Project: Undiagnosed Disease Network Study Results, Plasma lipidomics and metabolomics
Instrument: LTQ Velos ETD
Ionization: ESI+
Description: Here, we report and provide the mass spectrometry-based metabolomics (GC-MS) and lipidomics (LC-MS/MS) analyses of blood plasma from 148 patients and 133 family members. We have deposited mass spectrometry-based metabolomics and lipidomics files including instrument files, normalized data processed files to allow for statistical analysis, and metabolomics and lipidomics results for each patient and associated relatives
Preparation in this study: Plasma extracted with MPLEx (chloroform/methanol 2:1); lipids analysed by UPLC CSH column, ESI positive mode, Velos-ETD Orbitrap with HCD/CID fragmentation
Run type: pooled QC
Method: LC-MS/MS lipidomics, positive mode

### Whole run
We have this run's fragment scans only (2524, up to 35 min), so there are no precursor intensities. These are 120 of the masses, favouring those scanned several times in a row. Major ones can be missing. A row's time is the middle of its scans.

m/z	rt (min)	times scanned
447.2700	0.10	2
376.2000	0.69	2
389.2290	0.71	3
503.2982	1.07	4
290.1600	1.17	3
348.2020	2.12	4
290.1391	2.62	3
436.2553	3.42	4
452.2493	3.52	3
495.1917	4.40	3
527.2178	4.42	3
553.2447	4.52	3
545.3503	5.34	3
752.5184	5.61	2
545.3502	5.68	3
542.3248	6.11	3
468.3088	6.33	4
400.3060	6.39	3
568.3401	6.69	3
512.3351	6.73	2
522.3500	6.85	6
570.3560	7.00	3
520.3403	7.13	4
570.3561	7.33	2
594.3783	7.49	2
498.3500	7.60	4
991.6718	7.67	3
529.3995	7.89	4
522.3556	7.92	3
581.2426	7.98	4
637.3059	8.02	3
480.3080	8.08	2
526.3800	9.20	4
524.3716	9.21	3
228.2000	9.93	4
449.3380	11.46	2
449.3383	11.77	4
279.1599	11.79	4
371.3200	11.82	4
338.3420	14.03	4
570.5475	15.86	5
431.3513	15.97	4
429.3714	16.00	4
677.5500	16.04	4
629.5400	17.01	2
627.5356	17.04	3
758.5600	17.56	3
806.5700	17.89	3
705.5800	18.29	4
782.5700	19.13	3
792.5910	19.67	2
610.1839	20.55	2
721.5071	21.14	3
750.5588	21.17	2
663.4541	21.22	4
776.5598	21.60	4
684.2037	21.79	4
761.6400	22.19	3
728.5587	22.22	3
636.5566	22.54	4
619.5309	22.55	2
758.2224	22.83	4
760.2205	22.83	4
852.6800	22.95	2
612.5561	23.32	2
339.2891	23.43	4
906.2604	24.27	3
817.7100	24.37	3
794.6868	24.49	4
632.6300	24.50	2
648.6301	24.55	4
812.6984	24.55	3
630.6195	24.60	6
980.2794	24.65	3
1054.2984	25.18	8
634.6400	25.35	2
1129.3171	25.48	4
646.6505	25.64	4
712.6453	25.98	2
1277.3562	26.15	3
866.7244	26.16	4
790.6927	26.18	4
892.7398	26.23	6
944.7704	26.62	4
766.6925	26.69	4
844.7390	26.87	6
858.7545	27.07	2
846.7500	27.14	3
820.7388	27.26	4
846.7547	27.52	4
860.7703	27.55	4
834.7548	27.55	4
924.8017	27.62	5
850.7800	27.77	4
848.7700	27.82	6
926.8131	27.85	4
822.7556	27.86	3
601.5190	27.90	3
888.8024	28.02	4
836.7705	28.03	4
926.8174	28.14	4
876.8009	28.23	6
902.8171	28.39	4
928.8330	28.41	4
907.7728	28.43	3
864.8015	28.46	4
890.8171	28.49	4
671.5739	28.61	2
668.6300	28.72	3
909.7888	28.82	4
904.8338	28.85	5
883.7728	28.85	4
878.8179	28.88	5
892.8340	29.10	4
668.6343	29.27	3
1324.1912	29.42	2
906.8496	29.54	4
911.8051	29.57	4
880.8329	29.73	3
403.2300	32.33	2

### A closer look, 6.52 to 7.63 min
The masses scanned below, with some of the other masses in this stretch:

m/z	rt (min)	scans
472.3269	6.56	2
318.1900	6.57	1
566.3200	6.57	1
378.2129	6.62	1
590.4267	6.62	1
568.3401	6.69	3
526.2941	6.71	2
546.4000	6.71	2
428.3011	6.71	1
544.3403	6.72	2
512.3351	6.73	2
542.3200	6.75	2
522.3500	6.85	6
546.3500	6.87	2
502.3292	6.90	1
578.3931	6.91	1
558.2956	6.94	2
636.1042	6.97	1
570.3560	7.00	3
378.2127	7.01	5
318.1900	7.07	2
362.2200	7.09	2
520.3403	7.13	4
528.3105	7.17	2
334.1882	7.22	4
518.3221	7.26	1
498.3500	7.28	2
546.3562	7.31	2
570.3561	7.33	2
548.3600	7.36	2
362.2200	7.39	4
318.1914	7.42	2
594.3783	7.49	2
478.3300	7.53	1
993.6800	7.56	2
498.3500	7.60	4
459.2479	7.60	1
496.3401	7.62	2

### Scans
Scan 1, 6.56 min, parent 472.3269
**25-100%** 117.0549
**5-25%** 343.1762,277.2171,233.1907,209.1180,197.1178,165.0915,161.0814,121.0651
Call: C25H46NO7+; most likely C25H42O7 as [M+NH4]+. No structure assigned. Likely class: Benzene and substituted derivatives.
Chance of each structure for C25H42O7 [M+NH4]+: COC(=O)COCCOCCOCCOCCOc1ccc(C(C)(C)CC(C)(C)C)cc1 (in silico) 0.21; CCCCCCCCc1ccc(OCCOCCOCCOCCOCC(=O)OC)cc1 0.04; something else 0.75
Assigned peaks: 117.0549 = C5H9O3+; 121.0651 = C8H9O+; 161.0814 = C7H13O4+; 165.0915 = C10H13O2+; 197.1178 = C11H17O3+; 209.1180 = C12H17O3+; 233.1907 = C16H25O+; 277.2171 = C18H29O2+; 343.1762 = C17H27O7+

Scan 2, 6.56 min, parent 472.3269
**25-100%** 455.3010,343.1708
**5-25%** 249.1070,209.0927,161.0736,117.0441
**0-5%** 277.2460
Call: Composition C25H46NO7+; not identified further. A better scan would help confirm this. Some main peaks are unassigned, so the spectrum may be mixed.

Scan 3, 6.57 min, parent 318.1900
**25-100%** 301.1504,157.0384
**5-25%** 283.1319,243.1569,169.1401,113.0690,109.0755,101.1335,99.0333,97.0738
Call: Best ion formula, uncertain: C15H28NO6+. A better scan would help confirm this.

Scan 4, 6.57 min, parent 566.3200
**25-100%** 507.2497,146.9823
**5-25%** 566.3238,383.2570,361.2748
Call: Likely the lipid LPC 20:4 (C28H50NO7P, [M+Na]+).
Assigned peaks: 146.9823 = C2H5NaO4P+; 361.2748 = C23H37O3+; 507.2497 = C25H41NaO7P+ (C3H9N lost); 566.3238 = precursor

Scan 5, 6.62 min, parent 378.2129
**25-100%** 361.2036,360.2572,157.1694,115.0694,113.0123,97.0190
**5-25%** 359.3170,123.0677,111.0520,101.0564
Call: Low-mass fragments fit 157.1694 C9H21N2+. No formula scored well. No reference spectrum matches.

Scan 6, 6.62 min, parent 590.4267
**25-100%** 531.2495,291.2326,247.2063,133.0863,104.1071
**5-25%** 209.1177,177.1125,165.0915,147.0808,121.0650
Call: Composition C31H60NO9+; not identified further. Likely class: Phenol ethers.
Assigned peaks: 121.0650 = C8H9O+; 147.0808 = C10H11O+; 165.0915 = C10H13O2+; 209.1177 = C12H17O3+; 247.2063 = C17H27O+; 291.2326 = C19H31O2+

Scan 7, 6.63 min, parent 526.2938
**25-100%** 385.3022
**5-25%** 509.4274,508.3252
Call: Best ion formula, uncertain: C27H45NO7P+. Likely class: Glycerophospholipids. A better scan would help confirm this.

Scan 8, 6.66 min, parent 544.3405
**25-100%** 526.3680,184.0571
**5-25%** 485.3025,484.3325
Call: Best ion formula, uncertain: C28H51NO7P+. Some main peaks are unassigned, so the spectrum may be mixed.

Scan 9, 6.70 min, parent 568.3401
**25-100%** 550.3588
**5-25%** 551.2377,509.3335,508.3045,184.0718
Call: Composition C30H51NO7P+; not identified further. A better scan would help confirm this. Some main peaks are unassigned, so the spectrum may be mixed.

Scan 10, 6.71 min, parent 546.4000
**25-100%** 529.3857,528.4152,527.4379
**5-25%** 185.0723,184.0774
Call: Composition C29H56NO8+; not identified further. A better scan would help confirm this. Some main peaks are unassigned, so the spectrum may be mixed.

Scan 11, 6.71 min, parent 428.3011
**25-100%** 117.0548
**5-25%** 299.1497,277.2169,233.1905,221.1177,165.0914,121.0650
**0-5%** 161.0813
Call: C23H42NO6+; most likely C23H38O6 as [M+NH4]+. No structure assigned. Likely class: Benzene and substituted derivatives.
Chance of each structure for C23H38O6 [M+NH4]+: COC(=O)COCCOCCOCCOc1ccc(C(C)(C)CC(C)(C)C)cc1 (in silico) 0.20; CCCCCCCCc1ccc(OCCOCCOCCOCC(=O)OC)cc1 0.04; something else 0.76
Assigned peaks: 117.0548 = C5H9O3+; 121.0650 = C8H9O+; 161.0813 = C7H13O4+; 165.0914 = C10H13O2+; 221.1177 = C13H17O3+; 233.1905 = C16H25O+; 277.2169 = C18H29O2+; 299.1497 = C15H23O6+

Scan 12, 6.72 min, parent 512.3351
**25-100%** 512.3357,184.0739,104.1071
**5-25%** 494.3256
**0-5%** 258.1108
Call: A weak lead: LPC 16:0;O, C24H50NO8P, [M+H]+.
Assigned peaks: 104.1071 = C5H14NO+; 184.0739 = C5H15NO4P+; 258.1108 = C8H21NO6P+; 494.3256 = C24H49NO7P+ (H2O lost); 512.3357 = precursor

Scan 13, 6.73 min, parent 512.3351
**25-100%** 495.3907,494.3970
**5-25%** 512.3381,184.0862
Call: Best ion formula, uncertain: C24H51NO8P+. A better scan would help confirm this. Some main peaks are unassigned, so the spectrum may be mixed.

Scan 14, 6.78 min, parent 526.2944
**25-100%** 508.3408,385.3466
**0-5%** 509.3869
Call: Best ion formula, uncertain: C27H45NO7P+. A better scan would help confirm this.

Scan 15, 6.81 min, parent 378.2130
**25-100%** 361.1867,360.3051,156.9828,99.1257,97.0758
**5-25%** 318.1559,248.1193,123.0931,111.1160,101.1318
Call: Mass differences fit NH3 to 361.1867. Low-mass fragments fit 111.1160 C8H15+, 101.1318 C7H17+, 97.0758 C5H9N2+. No formula scored well. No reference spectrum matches.

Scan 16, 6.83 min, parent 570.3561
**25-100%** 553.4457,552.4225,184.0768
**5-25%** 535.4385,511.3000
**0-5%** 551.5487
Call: Best ion formula, uncertain: C30H53NO7P+. Some main peaks are unassigned, so the spectrum may be mixed.

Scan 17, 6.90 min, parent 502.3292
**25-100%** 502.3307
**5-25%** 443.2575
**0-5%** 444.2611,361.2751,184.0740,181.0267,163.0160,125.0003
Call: Best ion formula, uncertain: C26H49NO6P+.
Assigned peaks: 125.0003 = C2H6O4P+; 163.0160 = C5H8O4P+; 181.0267 = C5H10O5P+; 184.0740 = C5H15NO4P+; 361.2751 = C23H37O3+; 443.2575 = C23H40O6P+ (C3H9N lost); 502.3307 = precursor

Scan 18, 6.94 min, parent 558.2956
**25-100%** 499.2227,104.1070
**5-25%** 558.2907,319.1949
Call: Likely the lipid LPC 18:2 (C26H50NO7P, [M+K]+). This ion alone may not settle the call.
Assigned peaks: 104.1070 = C5H14NO+; 499.2227 = C23H41KO7P+ (C3H9N lost); 558.2907 = precursor

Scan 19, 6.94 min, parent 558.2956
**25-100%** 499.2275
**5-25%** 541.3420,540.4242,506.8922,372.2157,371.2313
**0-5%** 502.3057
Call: Composition C26H50KNO7P+; not identified further. This ion alone may not settle the call. Some main peaks are unassigned, so the spectrum may be mixed.

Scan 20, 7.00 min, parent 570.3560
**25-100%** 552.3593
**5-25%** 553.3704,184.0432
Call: Composition C30H53NO7P+; not identified further. A better scan would help confirm this. Some main peaks are unassigned, so the spectrum may be mixed.

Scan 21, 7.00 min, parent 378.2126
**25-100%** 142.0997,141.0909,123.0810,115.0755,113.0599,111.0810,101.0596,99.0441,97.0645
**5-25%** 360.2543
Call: Best ion formula, uncertain: C17H32NO8+. The call may need more than this one scan.
Assigned peaks: 97.0645 = C6H9O+; 99.0441 = C5H7O2+; 101.0596 = C5H9O2+; 111.0810 = C7H11O+; 113.0599 = C6H9O2+; 115.0755 = C6H11O2+; 123.0810 = C8H11O+; 141.0909 = C8H13O2+

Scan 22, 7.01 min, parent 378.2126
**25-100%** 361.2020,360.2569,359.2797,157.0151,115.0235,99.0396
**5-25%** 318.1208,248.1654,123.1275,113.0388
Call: Low-mass fragments fit 113.0388 C9H5+. No formula scored well. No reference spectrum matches.

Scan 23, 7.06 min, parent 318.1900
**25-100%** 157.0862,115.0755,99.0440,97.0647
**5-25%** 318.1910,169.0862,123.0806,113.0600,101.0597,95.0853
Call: C15H28NO6+; most likely C15H24O6 as [M+NH4]+. No structure assigned.
Chance of each structure for C15H24O6 [M+NH4]+: CC=COC1C(C2COC(C)(C)O2)OC2OC(C)(C)OC21 0.11; something else 0.89
Assigned peaks: 95.0853 = C7H11+; 97.0647 = C6H9O+; 99.0440 = C5H7O2+; 101.0597 = C5H9O2+; 113.0600 = C6H9O2+; 115.0755 = C6H11O2+; 123.0806 = C8H11O+; 157.0862 = C8H13O3+; 169.0862 = C9H13O3+; 318.1910 = precursor

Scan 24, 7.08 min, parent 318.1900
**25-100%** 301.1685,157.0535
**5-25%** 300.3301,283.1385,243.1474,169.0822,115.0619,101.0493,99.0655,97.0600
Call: Best ion formula, uncertain: C15H28NO6+. A better scan would help confirm this. Some main peaks are unassigned, so the spectrum may be mixed.

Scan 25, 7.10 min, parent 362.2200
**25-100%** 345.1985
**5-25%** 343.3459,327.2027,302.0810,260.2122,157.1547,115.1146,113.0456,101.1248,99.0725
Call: Composition C17H32NO7+; not identified further. A better scan would help confirm this.

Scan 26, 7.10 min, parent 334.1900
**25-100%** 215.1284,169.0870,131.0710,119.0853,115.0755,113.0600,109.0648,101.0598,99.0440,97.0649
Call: Low-mass fragments fit 169.0870 C9H13O3+, 131.0710 C6H11O3+, 119.0853 C9H11+, 113.0600 C6H9O2+. No formula scored well. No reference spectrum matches.

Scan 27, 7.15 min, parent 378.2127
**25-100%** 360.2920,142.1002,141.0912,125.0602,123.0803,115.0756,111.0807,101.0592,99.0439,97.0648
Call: Best ion formula, uncertain: C17H32NO8+. The call may need more than this one scan.
Assigned peaks: 97.0648 = C6H9O+; 99.0439 = C5H7O2+; 101.0592 = C5H9O2+; 111.0807 = C7H11O+; 115.0756 = C6H11O2+; 123.0803 = C8H11O+; 125.0602 = C7H9O2+; 141.0912 = C8H13O2+

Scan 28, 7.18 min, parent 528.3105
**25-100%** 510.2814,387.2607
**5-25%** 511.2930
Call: Composition C27H47NO7P+; not identified further. A better scan would help confirm this. Some main peaks are unassigned, so the spectrum may be mixed.

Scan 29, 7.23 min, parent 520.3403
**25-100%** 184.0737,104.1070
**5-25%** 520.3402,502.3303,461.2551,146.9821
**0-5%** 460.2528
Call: A weak lead: LPC 18:2, C26H50NO7P, [M+H]+.
Assigned peaks: 104.1070 = C5H14NO+; 184.0737 = C5H15NO4P+; 502.3303 = C26H49NO6P+ (H2O lost); 520.3402 = precursor

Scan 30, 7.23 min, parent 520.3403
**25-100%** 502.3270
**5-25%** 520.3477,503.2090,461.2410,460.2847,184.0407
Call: A weak lead: LPC 18:2, C26H50NO7P, [M+H]+. A better scan would help confirm this.
Assigned peaks: 460.2847 = C23H43NO6P+ (C3H8O lost); 502.3270 = C26H49NO6P+ (H2O lost)

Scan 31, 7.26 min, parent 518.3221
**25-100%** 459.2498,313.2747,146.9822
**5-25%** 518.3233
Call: A weak lead: LPC 16:0, C24H50NO7P, [M+Na]+.
Assigned peaks: 146.9822 = C2H5NaO4P+; 313.2747 = C19H37O3+; 459.2498 = C21H41NaO7P+ (C3H9N lost); 518.3233 = precursor

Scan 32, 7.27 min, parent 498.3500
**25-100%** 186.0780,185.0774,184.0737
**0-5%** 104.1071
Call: Best ion formula, uncertain: C24H51NO7P+. The selected precursor is its M+2 isotope peak.

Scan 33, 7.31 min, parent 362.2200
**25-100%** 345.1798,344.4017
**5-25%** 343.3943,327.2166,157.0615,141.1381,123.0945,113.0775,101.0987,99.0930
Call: Composition C17H32NO7+; not identified further. A better scan would help confirm this.

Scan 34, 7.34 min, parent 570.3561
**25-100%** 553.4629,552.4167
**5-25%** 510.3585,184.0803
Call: Composition C30H53NO7P+; not identified further. A better scan would help confirm this. Some main peaks are unassigned, so the spectrum may be mixed.

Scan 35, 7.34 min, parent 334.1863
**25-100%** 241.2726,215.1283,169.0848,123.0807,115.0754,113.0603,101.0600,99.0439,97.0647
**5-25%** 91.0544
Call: C15H28NO7+; most likely C15H24O7 as [M+NH4]+. No structure assigned. A better scan would help confirm this.
Assigned peaks: 91.0544 = C7H7+; 97.0647 = C6H9O+; 99.0439 = C5H7O2+; 101.0600 = C5H9O2+; 113.0603 = C6H9O2+; 115.0754 = C6H11O2+; 123.0807 = C8H11O+; 215.1283 = C11H19O4+

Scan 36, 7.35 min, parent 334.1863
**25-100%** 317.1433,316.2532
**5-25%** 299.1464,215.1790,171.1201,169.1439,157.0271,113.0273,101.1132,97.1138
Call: Best ion formula, uncertain: C15H28NO7+. A better scan would help confirm this.

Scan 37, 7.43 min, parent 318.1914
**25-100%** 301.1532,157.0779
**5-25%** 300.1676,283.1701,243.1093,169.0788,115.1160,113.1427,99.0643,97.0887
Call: Composition C15H28NO6+; not identified further. A better scan would help confirm this.

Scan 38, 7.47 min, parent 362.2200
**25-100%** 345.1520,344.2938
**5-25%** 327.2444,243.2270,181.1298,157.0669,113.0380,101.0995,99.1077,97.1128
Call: Composition C17H32NO7+; not identified further. A better scan would help confirm this.

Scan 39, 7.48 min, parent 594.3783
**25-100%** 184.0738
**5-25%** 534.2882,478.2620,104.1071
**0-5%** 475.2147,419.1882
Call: Composition C29H57NO9P+; not identified further. Likely class: Glycerophospholipids.
Assigned peaks: 104.1071 = C5H14NO+; 184.0738 = C5H15NO4P+

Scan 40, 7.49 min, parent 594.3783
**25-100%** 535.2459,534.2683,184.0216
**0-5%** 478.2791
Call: Composition C29H57NO9P+; not identified further. A better scan would help confirm this.

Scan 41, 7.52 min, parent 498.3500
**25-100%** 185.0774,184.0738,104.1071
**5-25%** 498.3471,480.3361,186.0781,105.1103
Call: Best ion formula, uncertain: C24H51NO7P+. The selected precursor is its M+2 isotope peak.

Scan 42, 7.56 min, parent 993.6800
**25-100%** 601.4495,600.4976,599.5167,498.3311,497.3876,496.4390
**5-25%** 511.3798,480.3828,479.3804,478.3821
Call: Best ion formula, uncertain: C48H101N2O14P2+. The selected precursor is its M+2 isotope peak.

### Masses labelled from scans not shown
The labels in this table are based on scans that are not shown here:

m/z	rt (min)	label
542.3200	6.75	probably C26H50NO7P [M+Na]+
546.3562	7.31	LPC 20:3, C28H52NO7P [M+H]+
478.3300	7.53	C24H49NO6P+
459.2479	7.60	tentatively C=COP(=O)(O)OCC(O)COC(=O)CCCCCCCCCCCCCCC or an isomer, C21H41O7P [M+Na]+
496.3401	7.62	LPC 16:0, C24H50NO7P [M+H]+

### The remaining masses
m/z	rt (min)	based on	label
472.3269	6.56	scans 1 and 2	probably C25H42O7 [M+NH4]+
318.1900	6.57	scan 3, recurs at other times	tentatively C15H28NO6+ (perhaps background, or a peak's tail)
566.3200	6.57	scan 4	likely LPC 20:4, C28H50NO7P [M+Na]+
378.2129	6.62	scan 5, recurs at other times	unassigned (perhaps background, or a peak's tail)
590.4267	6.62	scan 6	C31H60NO9+
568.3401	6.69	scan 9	probably C30H51NO7P+ (the spectrum may be mixed)
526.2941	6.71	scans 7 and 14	tentatively C27H45NO7P+
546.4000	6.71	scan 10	probably C29H56NO8+ (the spectrum may be mixed)
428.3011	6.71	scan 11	probably C23H38O6 [M+NH4]+
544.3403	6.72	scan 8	tentatively C28H51NO7P+ (the spectrum may be mixed)
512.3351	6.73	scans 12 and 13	tentatively LPC 16:0;O, C24H50NO8P [M+H]+
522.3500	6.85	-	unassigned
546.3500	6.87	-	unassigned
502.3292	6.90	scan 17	tentatively C26H49NO6P+
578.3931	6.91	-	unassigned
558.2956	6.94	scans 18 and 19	likely LPC 18:2, C26H50NO7P [M+K]+
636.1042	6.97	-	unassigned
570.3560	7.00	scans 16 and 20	tentatively C30H53NO7P+ (the spectrum may be mixed)
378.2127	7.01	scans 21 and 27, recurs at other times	tentatively C17H32NO8+ (perhaps background, or a peak's tail)
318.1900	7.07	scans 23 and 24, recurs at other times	probably C15H24O6 [M+NH4]+ (perhaps background, or a peak's tail)
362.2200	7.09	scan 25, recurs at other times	probably C17H32NO7+ (perhaps background, or a peak's tail)
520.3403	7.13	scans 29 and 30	tentatively LPC 18:2, C26H50NO7P [M+H]+
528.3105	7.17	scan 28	probably C27H47NO7P+ (the spectrum may be mixed)
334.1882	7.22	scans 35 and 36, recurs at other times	probably C15H24O7 [M+NH4]+ (perhaps background, or a peak's tail)
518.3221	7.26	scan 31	tentatively LPC 16:0, C24H50NO7P [M+Na]+
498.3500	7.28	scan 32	perhaps an isotope peak of C24H51NO7P+
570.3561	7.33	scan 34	probably C30H53NO7P+ (the spectrum may be mixed)
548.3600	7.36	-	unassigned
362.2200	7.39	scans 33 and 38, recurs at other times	probably C17H32NO7+ (perhaps background, or a peak's tail)
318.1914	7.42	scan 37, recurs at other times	probably C15H28NO6+ (perhaps background, or a peak's tail)
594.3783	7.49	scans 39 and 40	C29H57NO9P+
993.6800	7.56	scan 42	perhaps an isotope peak of C48H101N2O14P2+
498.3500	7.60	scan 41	perhaps an isotope peak of C24H51NO7P+